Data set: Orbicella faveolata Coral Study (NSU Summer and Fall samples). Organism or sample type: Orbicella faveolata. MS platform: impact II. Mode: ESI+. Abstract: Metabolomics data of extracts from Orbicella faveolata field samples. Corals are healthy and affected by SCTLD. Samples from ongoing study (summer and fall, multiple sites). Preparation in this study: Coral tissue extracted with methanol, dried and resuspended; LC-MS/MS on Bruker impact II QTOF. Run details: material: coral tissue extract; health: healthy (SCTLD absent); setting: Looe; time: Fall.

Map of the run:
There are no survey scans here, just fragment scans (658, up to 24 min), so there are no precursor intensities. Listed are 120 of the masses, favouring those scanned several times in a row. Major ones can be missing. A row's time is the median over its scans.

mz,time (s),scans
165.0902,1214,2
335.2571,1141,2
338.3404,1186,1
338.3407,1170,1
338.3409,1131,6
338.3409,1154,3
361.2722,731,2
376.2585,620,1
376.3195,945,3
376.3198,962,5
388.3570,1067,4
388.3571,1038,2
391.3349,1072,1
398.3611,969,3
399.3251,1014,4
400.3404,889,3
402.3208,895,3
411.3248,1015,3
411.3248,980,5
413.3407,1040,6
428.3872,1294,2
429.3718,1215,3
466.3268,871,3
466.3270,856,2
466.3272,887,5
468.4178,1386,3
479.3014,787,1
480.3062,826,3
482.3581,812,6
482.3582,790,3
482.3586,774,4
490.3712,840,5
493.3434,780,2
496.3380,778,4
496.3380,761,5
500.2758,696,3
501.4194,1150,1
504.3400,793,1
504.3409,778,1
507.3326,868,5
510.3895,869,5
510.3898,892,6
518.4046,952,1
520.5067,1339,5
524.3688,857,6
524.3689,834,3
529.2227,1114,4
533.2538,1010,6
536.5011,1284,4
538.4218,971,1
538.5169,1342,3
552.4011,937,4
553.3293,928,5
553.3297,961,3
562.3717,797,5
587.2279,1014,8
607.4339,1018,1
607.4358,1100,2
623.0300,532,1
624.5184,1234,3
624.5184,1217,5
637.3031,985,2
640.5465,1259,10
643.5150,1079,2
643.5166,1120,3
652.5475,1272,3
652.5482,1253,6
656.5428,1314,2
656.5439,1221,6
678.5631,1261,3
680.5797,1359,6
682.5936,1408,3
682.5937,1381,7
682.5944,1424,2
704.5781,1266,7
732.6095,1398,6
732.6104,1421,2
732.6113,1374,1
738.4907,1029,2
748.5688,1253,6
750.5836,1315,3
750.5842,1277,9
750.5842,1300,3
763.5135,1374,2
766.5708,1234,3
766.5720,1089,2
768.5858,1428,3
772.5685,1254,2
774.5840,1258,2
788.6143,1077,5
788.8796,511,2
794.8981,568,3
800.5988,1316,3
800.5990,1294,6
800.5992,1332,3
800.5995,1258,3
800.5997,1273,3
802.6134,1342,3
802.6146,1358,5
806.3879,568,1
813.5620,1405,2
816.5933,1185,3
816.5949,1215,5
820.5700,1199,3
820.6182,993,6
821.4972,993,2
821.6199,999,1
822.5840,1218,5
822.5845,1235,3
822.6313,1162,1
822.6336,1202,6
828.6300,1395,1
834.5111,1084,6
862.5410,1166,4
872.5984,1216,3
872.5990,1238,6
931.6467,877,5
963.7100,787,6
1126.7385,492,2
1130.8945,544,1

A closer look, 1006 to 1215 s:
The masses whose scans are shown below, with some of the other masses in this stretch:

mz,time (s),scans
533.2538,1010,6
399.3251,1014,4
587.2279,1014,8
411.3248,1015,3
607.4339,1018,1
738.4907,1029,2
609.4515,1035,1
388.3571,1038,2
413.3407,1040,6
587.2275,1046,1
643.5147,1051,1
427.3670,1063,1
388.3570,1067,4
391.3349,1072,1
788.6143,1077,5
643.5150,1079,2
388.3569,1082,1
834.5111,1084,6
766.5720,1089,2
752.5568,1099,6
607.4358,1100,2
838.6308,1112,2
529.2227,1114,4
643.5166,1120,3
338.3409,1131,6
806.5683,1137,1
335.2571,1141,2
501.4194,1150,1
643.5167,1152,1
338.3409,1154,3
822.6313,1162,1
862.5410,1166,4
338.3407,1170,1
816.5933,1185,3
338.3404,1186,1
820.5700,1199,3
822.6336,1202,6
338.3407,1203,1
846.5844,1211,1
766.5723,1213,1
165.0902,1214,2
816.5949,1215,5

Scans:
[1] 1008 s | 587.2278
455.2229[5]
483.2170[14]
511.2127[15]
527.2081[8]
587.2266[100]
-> Ion formula probably C25H40NaO14+. This scan alone may not settle the call.
Annotated peaks: m/z 587.2266 C25H40NaO14+ precursor | m/z 527.2081 C23H36NaO12+ loss of C2H4O2 | m/z 483.2170 C22H36NaO10+

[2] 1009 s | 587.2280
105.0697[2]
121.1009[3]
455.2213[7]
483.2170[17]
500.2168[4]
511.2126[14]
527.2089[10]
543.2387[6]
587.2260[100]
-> Ion formula probably C25H40NaO14+. This scan alone may not settle the call.
Annotated peaks: m/z 587.2260 C25H40NaO14+ precursor | m/z 543.2387 C24H40NaO12+ loss of CO2 | m/z 527.2089 C23H36NaO12+ loss of C2H4O2 | m/z 483.2170 C22H36NaO10+ | m/z 455.2213 C21H36NaO9+ | m/z 121.1009 C9H13+ | m/z 105.0697 C8H9+

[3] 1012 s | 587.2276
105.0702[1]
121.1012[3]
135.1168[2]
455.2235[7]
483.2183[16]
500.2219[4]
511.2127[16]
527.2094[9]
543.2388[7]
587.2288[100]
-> Ion formula probably C25H40NaO14+. This scan alone may not settle the call.
Annotated peaks: m/z 587.2288 C25H40NaO14+ precursor | m/z 543.2388 C24H40NaO12+ loss of CO2 | m/z 135.1168 C10H15+ | m/z 121.1012 C9H13+ | m/z 105.0702 C8H9+

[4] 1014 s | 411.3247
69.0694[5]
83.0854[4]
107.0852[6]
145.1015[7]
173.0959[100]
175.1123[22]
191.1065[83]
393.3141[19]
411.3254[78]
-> The ion is C28H43O2+. Class: Steroids and steroid derivatives.
Annotated peaks: m/z 411.3254 C28H43O2+ precursor | m/z 393.3141 C28H41O+ loss of H2O | m/z 191.1065 C12H15O2+ | m/z 173.0959 C12H13O+ | m/z 145.1015 C11H13+ | m/z 107.0852 C8H11+ | m/z 83.0854 C6H11+ | m/z 69.0694 C5H9+

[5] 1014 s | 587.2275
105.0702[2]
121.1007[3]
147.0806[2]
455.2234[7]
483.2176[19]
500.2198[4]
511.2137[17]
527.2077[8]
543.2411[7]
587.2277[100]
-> Ion formula probably C25H40NaO14+. This scan alone may not settle the call.
Annotated peaks: m/z 587.2277 C25H40NaO14+ precursor | m/z 543.2411 C24H40NaO12+ loss of CO2 | m/z 527.2077 C23H36NaO12+ loss of C2H4O2 | m/z 147.0806 C10H11O+ | m/z 121.1007 C9H13+ | m/z 105.0702 C8H9+

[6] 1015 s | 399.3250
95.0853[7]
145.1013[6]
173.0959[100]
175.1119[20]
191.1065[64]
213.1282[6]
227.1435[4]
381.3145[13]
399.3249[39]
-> Likely formula C27H42O2 ([M+H]+, ion C27H43O2+). Class: Steroids and steroid derivatives.
Chance of each structure for C27H42O2 [M+H]+: CC(C)CCCC(C)C1CCC2C3=C(CCC21C)C1(C)CCC(O)CC1=CC3=O, p=0.44 | CC1=C(C=CC2=CCCC3(C)C2CCC3C(C)CCCC(C)C)CC(O)CC1=O, p=0.06 | other, p=0.50
Annotated peaks: m/z 399.3249 C27H43O2+ precursor | m/z 381.3145 C27H41O+ loss of H2O | m/z 191.1065 C12H15O2+ | m/z 175.1119 C12H15O+ | m/z 173.0959 C12H13O+ | m/z 145.1013 C11H13+ | m/z 95.0853 C7H11+

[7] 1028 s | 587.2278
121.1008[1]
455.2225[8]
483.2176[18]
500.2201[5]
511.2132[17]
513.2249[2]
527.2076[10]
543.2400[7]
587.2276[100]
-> Ion formula probably C35H31N4O5+. This scan alone may not settle the call.
Chance of each structure for C35H30N4O5 [M+H]+: C=CC1=C(C)c2cc3[nH]c(c(C=CC(=O)O)c3C)c3c4nc(cc5[nH]c(cc1n2)c(C)c5C=C)C(C)=C4C(=O)C3C(=O)OC, p=0.27 | other, p=0.73
Annotated peaks: m/z 587.2276 C35H31N4O5+ precursor | m/z 543.2400 C34H31N4O3+ loss of CO2 | m/z 527.2076 C33H27N4O3+ loss of C2H4O2 | m/z 513.2249 C33H29N4O2+ loss of C2H2O3 | m/z 511.2132 C33H27N4O2+ loss of C2H4O3 | m/z 500.2201 C34H30NO3+ loss of CHN3O2 | m/z 121.1008 C9H13+

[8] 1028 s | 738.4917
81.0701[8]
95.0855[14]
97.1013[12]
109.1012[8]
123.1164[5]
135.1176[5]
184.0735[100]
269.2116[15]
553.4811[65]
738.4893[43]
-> Low-mass fragments fit 123.1164 C9H15+, 109.1012 C8H13+, 97.1013 C7H13+, 95.0855 C7H11+, 81.0701 C6H9+.

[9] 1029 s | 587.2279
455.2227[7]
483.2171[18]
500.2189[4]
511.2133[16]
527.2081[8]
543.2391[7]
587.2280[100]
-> Ion formula probably C35H31N4O5+. This scan alone may not settle the call.
Chance of each structure for C35H30N4O5 [M+H]+: C=CC1=C(C)c2cc3[nH]c(c(C=CC(=O)O)c3C)c3c4nc(cc5[nH]c(cc1n2)c(C)c5C=C)C(C)=C4C(=O)C3C(=O)OC, p=0.27 | other, p=0.73
Annotated peaks: m/z 587.2280 C35H31N4O5+ precursor | m/z 543.2391 C34H31N4O3+ loss of CO2 | m/z 527.2081 C33H27N4O3+ loss of C2H4O2 | m/z 511.2133 C33H27N4O2+ loss of C2H4O3

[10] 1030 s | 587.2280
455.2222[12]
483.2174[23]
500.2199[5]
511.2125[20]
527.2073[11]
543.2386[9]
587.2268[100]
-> Ion formula probably C35H31N4O5+. This scan alone may not settle the call.
Chance of each structure for C35H30N4O5 [M+H]+: C=CC1=C(C)c2cc3[nH]c(c(C=CC(=O)O)c3C)c3c4nc(cc5[nH]c(cc1n2)c(C)c5C=C)C(C)=C4C(=O)C3C(=O)OC, p=0.27 | other, p=0.73
Annotated peaks: m/z 587.2268 C35H31N4O5+ precursor | m/z 543.2386 C34H31N4O3+ loss of CO2 | m/z 527.2073 C33H27N4O3+ loss of C2H4O2 | m/z 511.2125 C33H27N4O2+ loss of C2H4O3 | m/z 500.2199 C34H30NO3+ loss of CHN3O2

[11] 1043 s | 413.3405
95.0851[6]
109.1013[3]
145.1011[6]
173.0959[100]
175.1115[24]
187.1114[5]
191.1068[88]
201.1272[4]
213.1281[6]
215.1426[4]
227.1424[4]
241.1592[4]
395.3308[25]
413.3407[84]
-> Likely formula C28H44O2 ([M+H]+, ion C28H45O2+). Class: Steroids and steroid derivatives.
Chance of each structure for C28H44O2 [M+H]+: CC(C)C(C)CCC(C)C1CCC2C3=C(CCC21C)C1(C)CCC(O)CC1=CC3=O (in silico), p=0.20 | other, p=0.80
Annotated peaks: m/z 413.3407 C28H45O2+ precursor | m/z 395.3308 C28H43O+ loss of H2O | m/z 215.1426 C15H19O+ | m/z 191.1068 C12H15O2+ | m/z 187.1114 C13H15O+ | m/z 175.1115 C12H15O+ | m/z 173.0959 C12H13O+ | m/z 145.1011 C11H13+ | m/z 95.0851 C7H11+

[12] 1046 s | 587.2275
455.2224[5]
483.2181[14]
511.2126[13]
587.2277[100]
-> Ion formula probably C25H40NaO14+. This scan alone may not settle the call.
Annotated peaks: m/z 587.2277 C25H40NaO14+ precursor | m/z 455.2224 C21H36NaO9+

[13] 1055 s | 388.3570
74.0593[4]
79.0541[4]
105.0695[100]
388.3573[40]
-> Ion formula probably C26H46NO+.
Annotated peaks: m/z 388.3573 C26H46NO+ precursor | m/z 105.0695 C8H9+ | m/z 79.0541 C6H7+ | m/z 74.0593 C3H8NO+

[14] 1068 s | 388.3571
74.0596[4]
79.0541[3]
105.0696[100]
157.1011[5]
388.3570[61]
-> Ion formula probably C26H46NO+.
Annotated peaks: m/z 388.3570 C26H46NO+ precursor | m/z 157.1011 C12H13+ | m/z 105.0696 C8H9+ | m/z 74.0596 C3H8NO+

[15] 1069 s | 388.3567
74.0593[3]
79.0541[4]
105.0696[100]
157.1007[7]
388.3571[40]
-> Ion formula probably C26H46NO+.
Annotated peaks: m/z 388.3571 C26H46NO+ precursor | m/z 157.1007 C12H13+ | m/z 105.0696 C8H9+ | m/z 79.0541 C6H7+

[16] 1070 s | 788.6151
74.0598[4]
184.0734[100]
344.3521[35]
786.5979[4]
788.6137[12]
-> Likely formula C44H86NO8P ([M+H]+, ion C44H87NO8P+). Class: Glycerophospholipids.
Annotated peaks: m/z 788.6137 C44H87NO8P+ precursor | m/z 344.3521 C21H46NO2+ | m/z 74.0598 C3H8NO+

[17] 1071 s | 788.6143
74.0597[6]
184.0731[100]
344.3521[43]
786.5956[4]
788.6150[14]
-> Likely formula C44H86NO8P ([M+H]+, ion C44H87NO8P+). Class: Glycerophospholipids.
Annotated peaks: m/z 788.6150 C44H87NO8P+ precursor | m/z 344.3521 C21H46NO2+ | m/z 74.0597 C3H8NO+

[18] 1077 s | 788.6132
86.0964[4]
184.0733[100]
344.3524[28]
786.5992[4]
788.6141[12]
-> Likely formula C44H86NO8P ([M+H]+, ion C44H87NO8P+). Class: Glycerophospholipids.
Annotated peaks: m/z 788.6141 C44H87NO8P+ precursor | m/z 344.3524 C21H46NO2+

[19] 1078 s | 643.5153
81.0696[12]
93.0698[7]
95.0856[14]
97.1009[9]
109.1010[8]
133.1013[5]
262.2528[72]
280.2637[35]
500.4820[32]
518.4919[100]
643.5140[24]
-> Likely formula C36H71N2O5P ([M+H]+, ion C36H72N2O5P+).
Chance of each structure for C36H71N2O5P [M+H]+: CCCCCCCCCC=CCCC=CC(O)C(COP(=O)(O)CCN)NC(=O)CCCCCCCCCCCCCCC, p=0.57 | other, p=0.43
Annotated peaks: m/z 643.5140 C36H72N2O5P+ precursor | m/z 518.4919 C34H64NO2+ | m/z 500.4820 C34H62NO+ | m/z 280.2637 C18H34NO+ | m/z 262.2528 C18H32N+ | m/z 133.1013 C10H13+ | m/z 109.1010 C8H13+ | m/z 97.1009 C7H13+ | m/z 95.0856 C7H11+ | m/z 93.0698 C7H9+ | m/z 81.0696 C6H9+

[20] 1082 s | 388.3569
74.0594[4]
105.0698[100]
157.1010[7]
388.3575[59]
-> Ion formula probably C26H46NO+.
Annotated peaks: m/z 388.3575 C26H46NO+ precursor | m/z 157.1010 C12H13+ | m/z 105.0698 C8H9+ | m/z 74.0594 C3H8NO+

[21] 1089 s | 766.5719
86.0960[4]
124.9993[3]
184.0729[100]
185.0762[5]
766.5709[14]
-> The ion is C44H81NO7P+. Class: Glycerophospholipids.
Annotated peaks: m/z 766.5709 C44H81NO7P+ precursor | m/z 86.0960 C5H12N+

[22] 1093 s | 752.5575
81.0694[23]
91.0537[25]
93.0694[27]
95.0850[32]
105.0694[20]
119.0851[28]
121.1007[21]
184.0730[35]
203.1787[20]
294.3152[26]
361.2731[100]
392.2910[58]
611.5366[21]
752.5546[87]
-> The ion is C43H79NO7P+. Class: Glycerophospholipids.
Annotated peaks: m/z 752.5546 C43H79NO7P+ precursor | m/z 611.5366 C41H71O3+ | m/z 361.2731 C23H37O3+ | m/z 294.3152 C20H40N+ | m/z 203.1787 C15H23+ | m/z 121.1007 C9H13+ | m/z 119.0851 C9H11+ | m/z 105.0694 C8H9+ | m/z 95.0850 C7H11+ | m/z 93.0694 C7H9+ | m/z 91.0537 C7H7+ | m/z 81.0694 C6H9+

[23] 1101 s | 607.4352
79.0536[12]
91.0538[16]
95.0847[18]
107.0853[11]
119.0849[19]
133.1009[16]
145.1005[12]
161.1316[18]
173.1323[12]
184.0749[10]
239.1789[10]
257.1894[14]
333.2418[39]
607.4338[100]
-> Ion formula probably C39H59O5+.
Annotated peaks: m/z 607.4338 C39H59O5+ precursor | m/z 333.2418 C21H33O3+ | m/z 257.1894 C18H25O+ | m/z 239.1789 C18H23+ | m/z 173.1323 C13H17+ | m/z 161.1316 C12H17+ | m/z 145.1005 C11H13+ | m/z 133.1009 C10H13+ | m/z 119.0849 C9H11+ | m/z 107.0853 C8H11+ | m/z 95.0847 C7H11+ | m/z 91.0538 C7H7+ | m/z 79.0536 C6H7+

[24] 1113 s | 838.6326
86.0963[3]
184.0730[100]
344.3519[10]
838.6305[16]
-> Ion formula probably C48H89NO8P+. Class: Glycerophospholipids.
Annotated peaks: m/z 838.6305 C48H89NO8P+ precursor | m/z 344.3519 C21H46NO2+

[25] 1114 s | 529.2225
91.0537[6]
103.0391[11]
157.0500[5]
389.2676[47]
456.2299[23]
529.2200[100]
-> Low-mass fragments fit 103.0391 C4H7O3+, 91.0537 C7H7+.

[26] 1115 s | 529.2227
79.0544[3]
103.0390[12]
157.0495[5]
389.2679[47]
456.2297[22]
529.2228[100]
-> Candidate ion formulas, none certain: C29H37O7S+, score 0.30. Low-mass fragments fit 103.0390 C4H7O3+, 79.0544 C6H7+.

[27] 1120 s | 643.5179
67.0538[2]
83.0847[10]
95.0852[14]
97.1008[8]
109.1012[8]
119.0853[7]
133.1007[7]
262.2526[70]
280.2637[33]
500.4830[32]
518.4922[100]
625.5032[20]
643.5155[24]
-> Likely formula C36H71N2O5P ([M+H]+, ion C36H72N2O5P+).
Chance of each structure for C36H71N2O5P [M+H]+: CCCCCCCCCC=CCCC=CC(O)C(COP(=O)(O)CCN)NC(=O)CCCCCCCCCCCCCCC, p=0.57 | other, p=0.43
Annotated peaks: m/z 643.5155 C36H72N2O5P+ precursor | m/z 625.5032 C36H70N2O4P+ loss of H2O | m/z 518.4922 C34H64NO2+ | m/z 500.4830 C34H62NO+ | m/z 280.2637 C18H34NO+ | m/z 262.2526 C18H32N+ | m/z 133.1007 C10H13+ | m/z 119.0853 C9H11+ | m/z 109.1012 C8H13+ | m/z 97.1008 C7H13+ | m/z 95.0852 C7H11+ | m/z 83.0847 C6H11+

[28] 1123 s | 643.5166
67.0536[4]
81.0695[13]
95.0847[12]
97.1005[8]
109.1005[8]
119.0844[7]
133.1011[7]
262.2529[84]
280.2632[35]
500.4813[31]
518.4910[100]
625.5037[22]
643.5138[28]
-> Likely formula C36H71N2O5P ([M+H]+, ion C36H72N2O5P+).
Chance of each structure for C36H71N2O5P [M+H]+: CCCCCCCCCC=CCCC=CC(O)C(COP(=O)(O)CCN)NC(=O)CCCCCCCCCCCCCCC, p=0.57 | other, p=0.43
Annotated peaks: m/z 643.5138 C36H72N2O5P+ precursor | m/z 625.5037 C36H70N2O4P+ loss of H2O | m/z 518.4910 C34H64NO2+ | m/z 500.4813 C34H62NO+ | m/z 280.2632 C18H34NO+ | m/z 262.2529 C18H32N+ | m/z 133.1011 C10H13+ | m/z 119.0844 C9H11+ | m/z 109.1005 C8H13+ | m/z 97.1005 C7H13+ | m/z 95.0847 C7H11+ | m/z 81.0695 C6H9+ | m/z 67.0536 C5H7+

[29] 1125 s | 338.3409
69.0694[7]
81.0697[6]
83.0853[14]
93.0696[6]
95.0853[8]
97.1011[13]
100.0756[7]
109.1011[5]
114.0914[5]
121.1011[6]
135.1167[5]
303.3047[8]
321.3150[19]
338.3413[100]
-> Likely formula C22H43NO ([M+H]+, ion C22H44NO+). Class: Fatty Acyls.
Annotated peaks: m/z 338.3413 C22H44NO+ precursor | m/z 321.3150 C22H41O+ loss of NH3 | m/z 303.3047 C22H39+ loss of H2O + NH3 | m/z 135.1167 C10H15+ | m/z 121.1011 C9H13+ | m/z 114.0914 C6H12NO+ | m/z 109.1011 C8H13+ | m/z 100.0756 C5H10NO+ | m/z 97.1011 C7H13+ | m/z 95.0853 C7H11+ | m/z 93.0696 C7H9+ | m/z 83.0853 C6H11+ | m/z 81.0697 C6H9+ | m/z 69.0694 C5H9+

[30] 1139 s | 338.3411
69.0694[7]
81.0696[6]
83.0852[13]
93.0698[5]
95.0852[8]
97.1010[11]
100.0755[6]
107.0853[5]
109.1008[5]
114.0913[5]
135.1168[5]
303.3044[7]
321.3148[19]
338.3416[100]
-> Likely formula C22H43NO ([M+H]+, ion C22H44NO+). Class: Fatty Acyls.
Annotated peaks: m/z 338.3416 C22H44NO+ precursor | m/z 321.3148 C22H41O+ loss of NH3 | m/z 303.3044 C22H39+ loss of H2O + NH3 | m/z 135.1168 C10H15+ | m/z 114.0913 C6H12NO+ | m/z 109.1008 C8H13+ | m/z 107.0853 C8H11+ | m/z 100.0755 C5H10NO+ | m/z 97.1010 C7H13+ | m/z 95.0852 C7H11+ | m/z 93.0698 C7H9+ | m/z 83.0852 C6H11+ | m/z 81.0696 C6H9+ | m/z 69.0694 C5H9+

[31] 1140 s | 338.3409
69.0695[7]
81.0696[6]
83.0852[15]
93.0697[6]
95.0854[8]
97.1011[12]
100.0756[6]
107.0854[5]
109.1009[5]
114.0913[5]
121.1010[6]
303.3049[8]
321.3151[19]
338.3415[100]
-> Likely formula C22H43NO ([M+H]+, ion C22H44NO+). Class: Fatty Acyls.
Annotated peaks: m/z 338.3415 C22H44NO+ precursor | m/z 321.3151 C22H41O+ loss of NH3 | m/z 303.3049 C22H39+ loss of H2O + NH3 | m/z 121.1010 C9H13+ | m/z 114.0913 C6H12NO+ | m/z 109.1009 C8H13+ | m/z 107.0854 C8H11+ | m/z 100.0756 C5H10NO+ | m/z 97.1011 C7H13+ | m/z 95.0854 C7H11+ | m/z 93.0697 C7H9+ | m/z 83.0852 C6H11+ | m/z 81.0696 C6H9+ | m/z 69.0695 C5H9+

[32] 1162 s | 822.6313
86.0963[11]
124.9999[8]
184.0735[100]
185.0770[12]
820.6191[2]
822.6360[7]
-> Lipid: PC O-40:5 (C48H88NO7P, [M+H]+).
Annotated peaks: m/z 822.6360 C48H89NO7P+ precursor | m/z 124.9999 C2H6O4P+ | m/z 86.0963 C5H12N+

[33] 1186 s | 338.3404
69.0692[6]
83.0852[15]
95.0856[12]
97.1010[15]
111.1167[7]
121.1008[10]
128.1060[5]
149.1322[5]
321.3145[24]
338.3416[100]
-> [M+H]+ of FA 22:1 amide, C22H43NO.
Annotated peaks: m/z 338.3416 C22H44NO+ precursor | m/z 321.3145 C22H41O+ loss of NH3 | m/z 149.1322 C11H17+ | m/z 128.1060 C7H14NO+ | m/z 121.1008 C9H13+ | m/z 111.1167 C8H15+ | m/z 97.1010 C7H13+ | m/z 95.0856 C7H11+ | m/z 83.0852 C6H11+ | m/z 69.0692 C5H9+

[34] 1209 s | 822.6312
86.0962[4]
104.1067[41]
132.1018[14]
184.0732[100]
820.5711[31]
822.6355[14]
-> ether phosphatidylcholine; PC O-40:5; C48H88NO7P; [M+H]+.
Annotated peaks: m/z 822.6355 C48H89NO7P+ precursor | m/z 132.1018 C6H14NO2+ | m/z 104.1067 C5H14NO+ | m/z 86.0962 C5H12N+

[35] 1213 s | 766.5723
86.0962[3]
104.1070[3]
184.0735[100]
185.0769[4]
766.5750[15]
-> The ion is C44H81NO7P+. Class: Glycerophospholipids.

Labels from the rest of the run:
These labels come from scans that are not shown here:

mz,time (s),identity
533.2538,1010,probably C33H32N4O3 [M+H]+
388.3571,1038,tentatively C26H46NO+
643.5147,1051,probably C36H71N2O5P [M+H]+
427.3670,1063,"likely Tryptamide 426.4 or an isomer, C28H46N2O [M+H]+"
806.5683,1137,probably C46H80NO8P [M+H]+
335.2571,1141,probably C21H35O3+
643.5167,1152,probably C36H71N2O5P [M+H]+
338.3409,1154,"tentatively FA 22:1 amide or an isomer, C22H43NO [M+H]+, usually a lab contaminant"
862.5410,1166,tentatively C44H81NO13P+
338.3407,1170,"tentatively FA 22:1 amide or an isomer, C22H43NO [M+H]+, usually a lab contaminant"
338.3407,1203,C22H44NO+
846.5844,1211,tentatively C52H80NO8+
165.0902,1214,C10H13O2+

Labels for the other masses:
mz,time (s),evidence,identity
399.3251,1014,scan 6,probably C27H42O2 [M+H]+
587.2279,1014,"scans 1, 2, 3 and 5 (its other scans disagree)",tentatively C25H40NaO14+
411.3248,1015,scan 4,C28H43O2+
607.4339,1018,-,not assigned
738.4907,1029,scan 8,not assigned
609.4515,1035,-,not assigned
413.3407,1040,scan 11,probably C28H44O2 [M+H]+
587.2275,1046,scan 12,tentatively C25H40NaO14+
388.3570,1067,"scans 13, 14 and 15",tentatively C26H46NO+
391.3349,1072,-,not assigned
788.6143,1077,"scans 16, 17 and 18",probably C44H86NO8P [M+H]+
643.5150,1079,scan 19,probably C36H71N2O5P [M+H]+
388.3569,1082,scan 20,tentatively C26H46NO+
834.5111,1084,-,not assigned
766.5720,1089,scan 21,C44H81NO7P+
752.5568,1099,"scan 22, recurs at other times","C43H79NO7P+ (perhaps background, or a peak's tail)"
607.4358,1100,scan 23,tentatively C39H59O5+
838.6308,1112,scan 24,tentatively C48H89NO8P+
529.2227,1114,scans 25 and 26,not assigned
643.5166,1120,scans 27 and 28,probably C36H71N2O5P [M+H]+
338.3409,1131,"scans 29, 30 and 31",probably C22H43NO [M+H]+
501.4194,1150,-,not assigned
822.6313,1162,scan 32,"PC O-40:5, C48H88NO7P [M+H]+"
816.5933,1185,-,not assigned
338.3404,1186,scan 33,"FA 22:1 amide, C22H43NO [M+H]+, usually a lab contaminant"
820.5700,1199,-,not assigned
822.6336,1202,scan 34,"PC O-40:5, C48H88NO7P [M+H]+"
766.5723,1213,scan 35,C44H81NO7P+
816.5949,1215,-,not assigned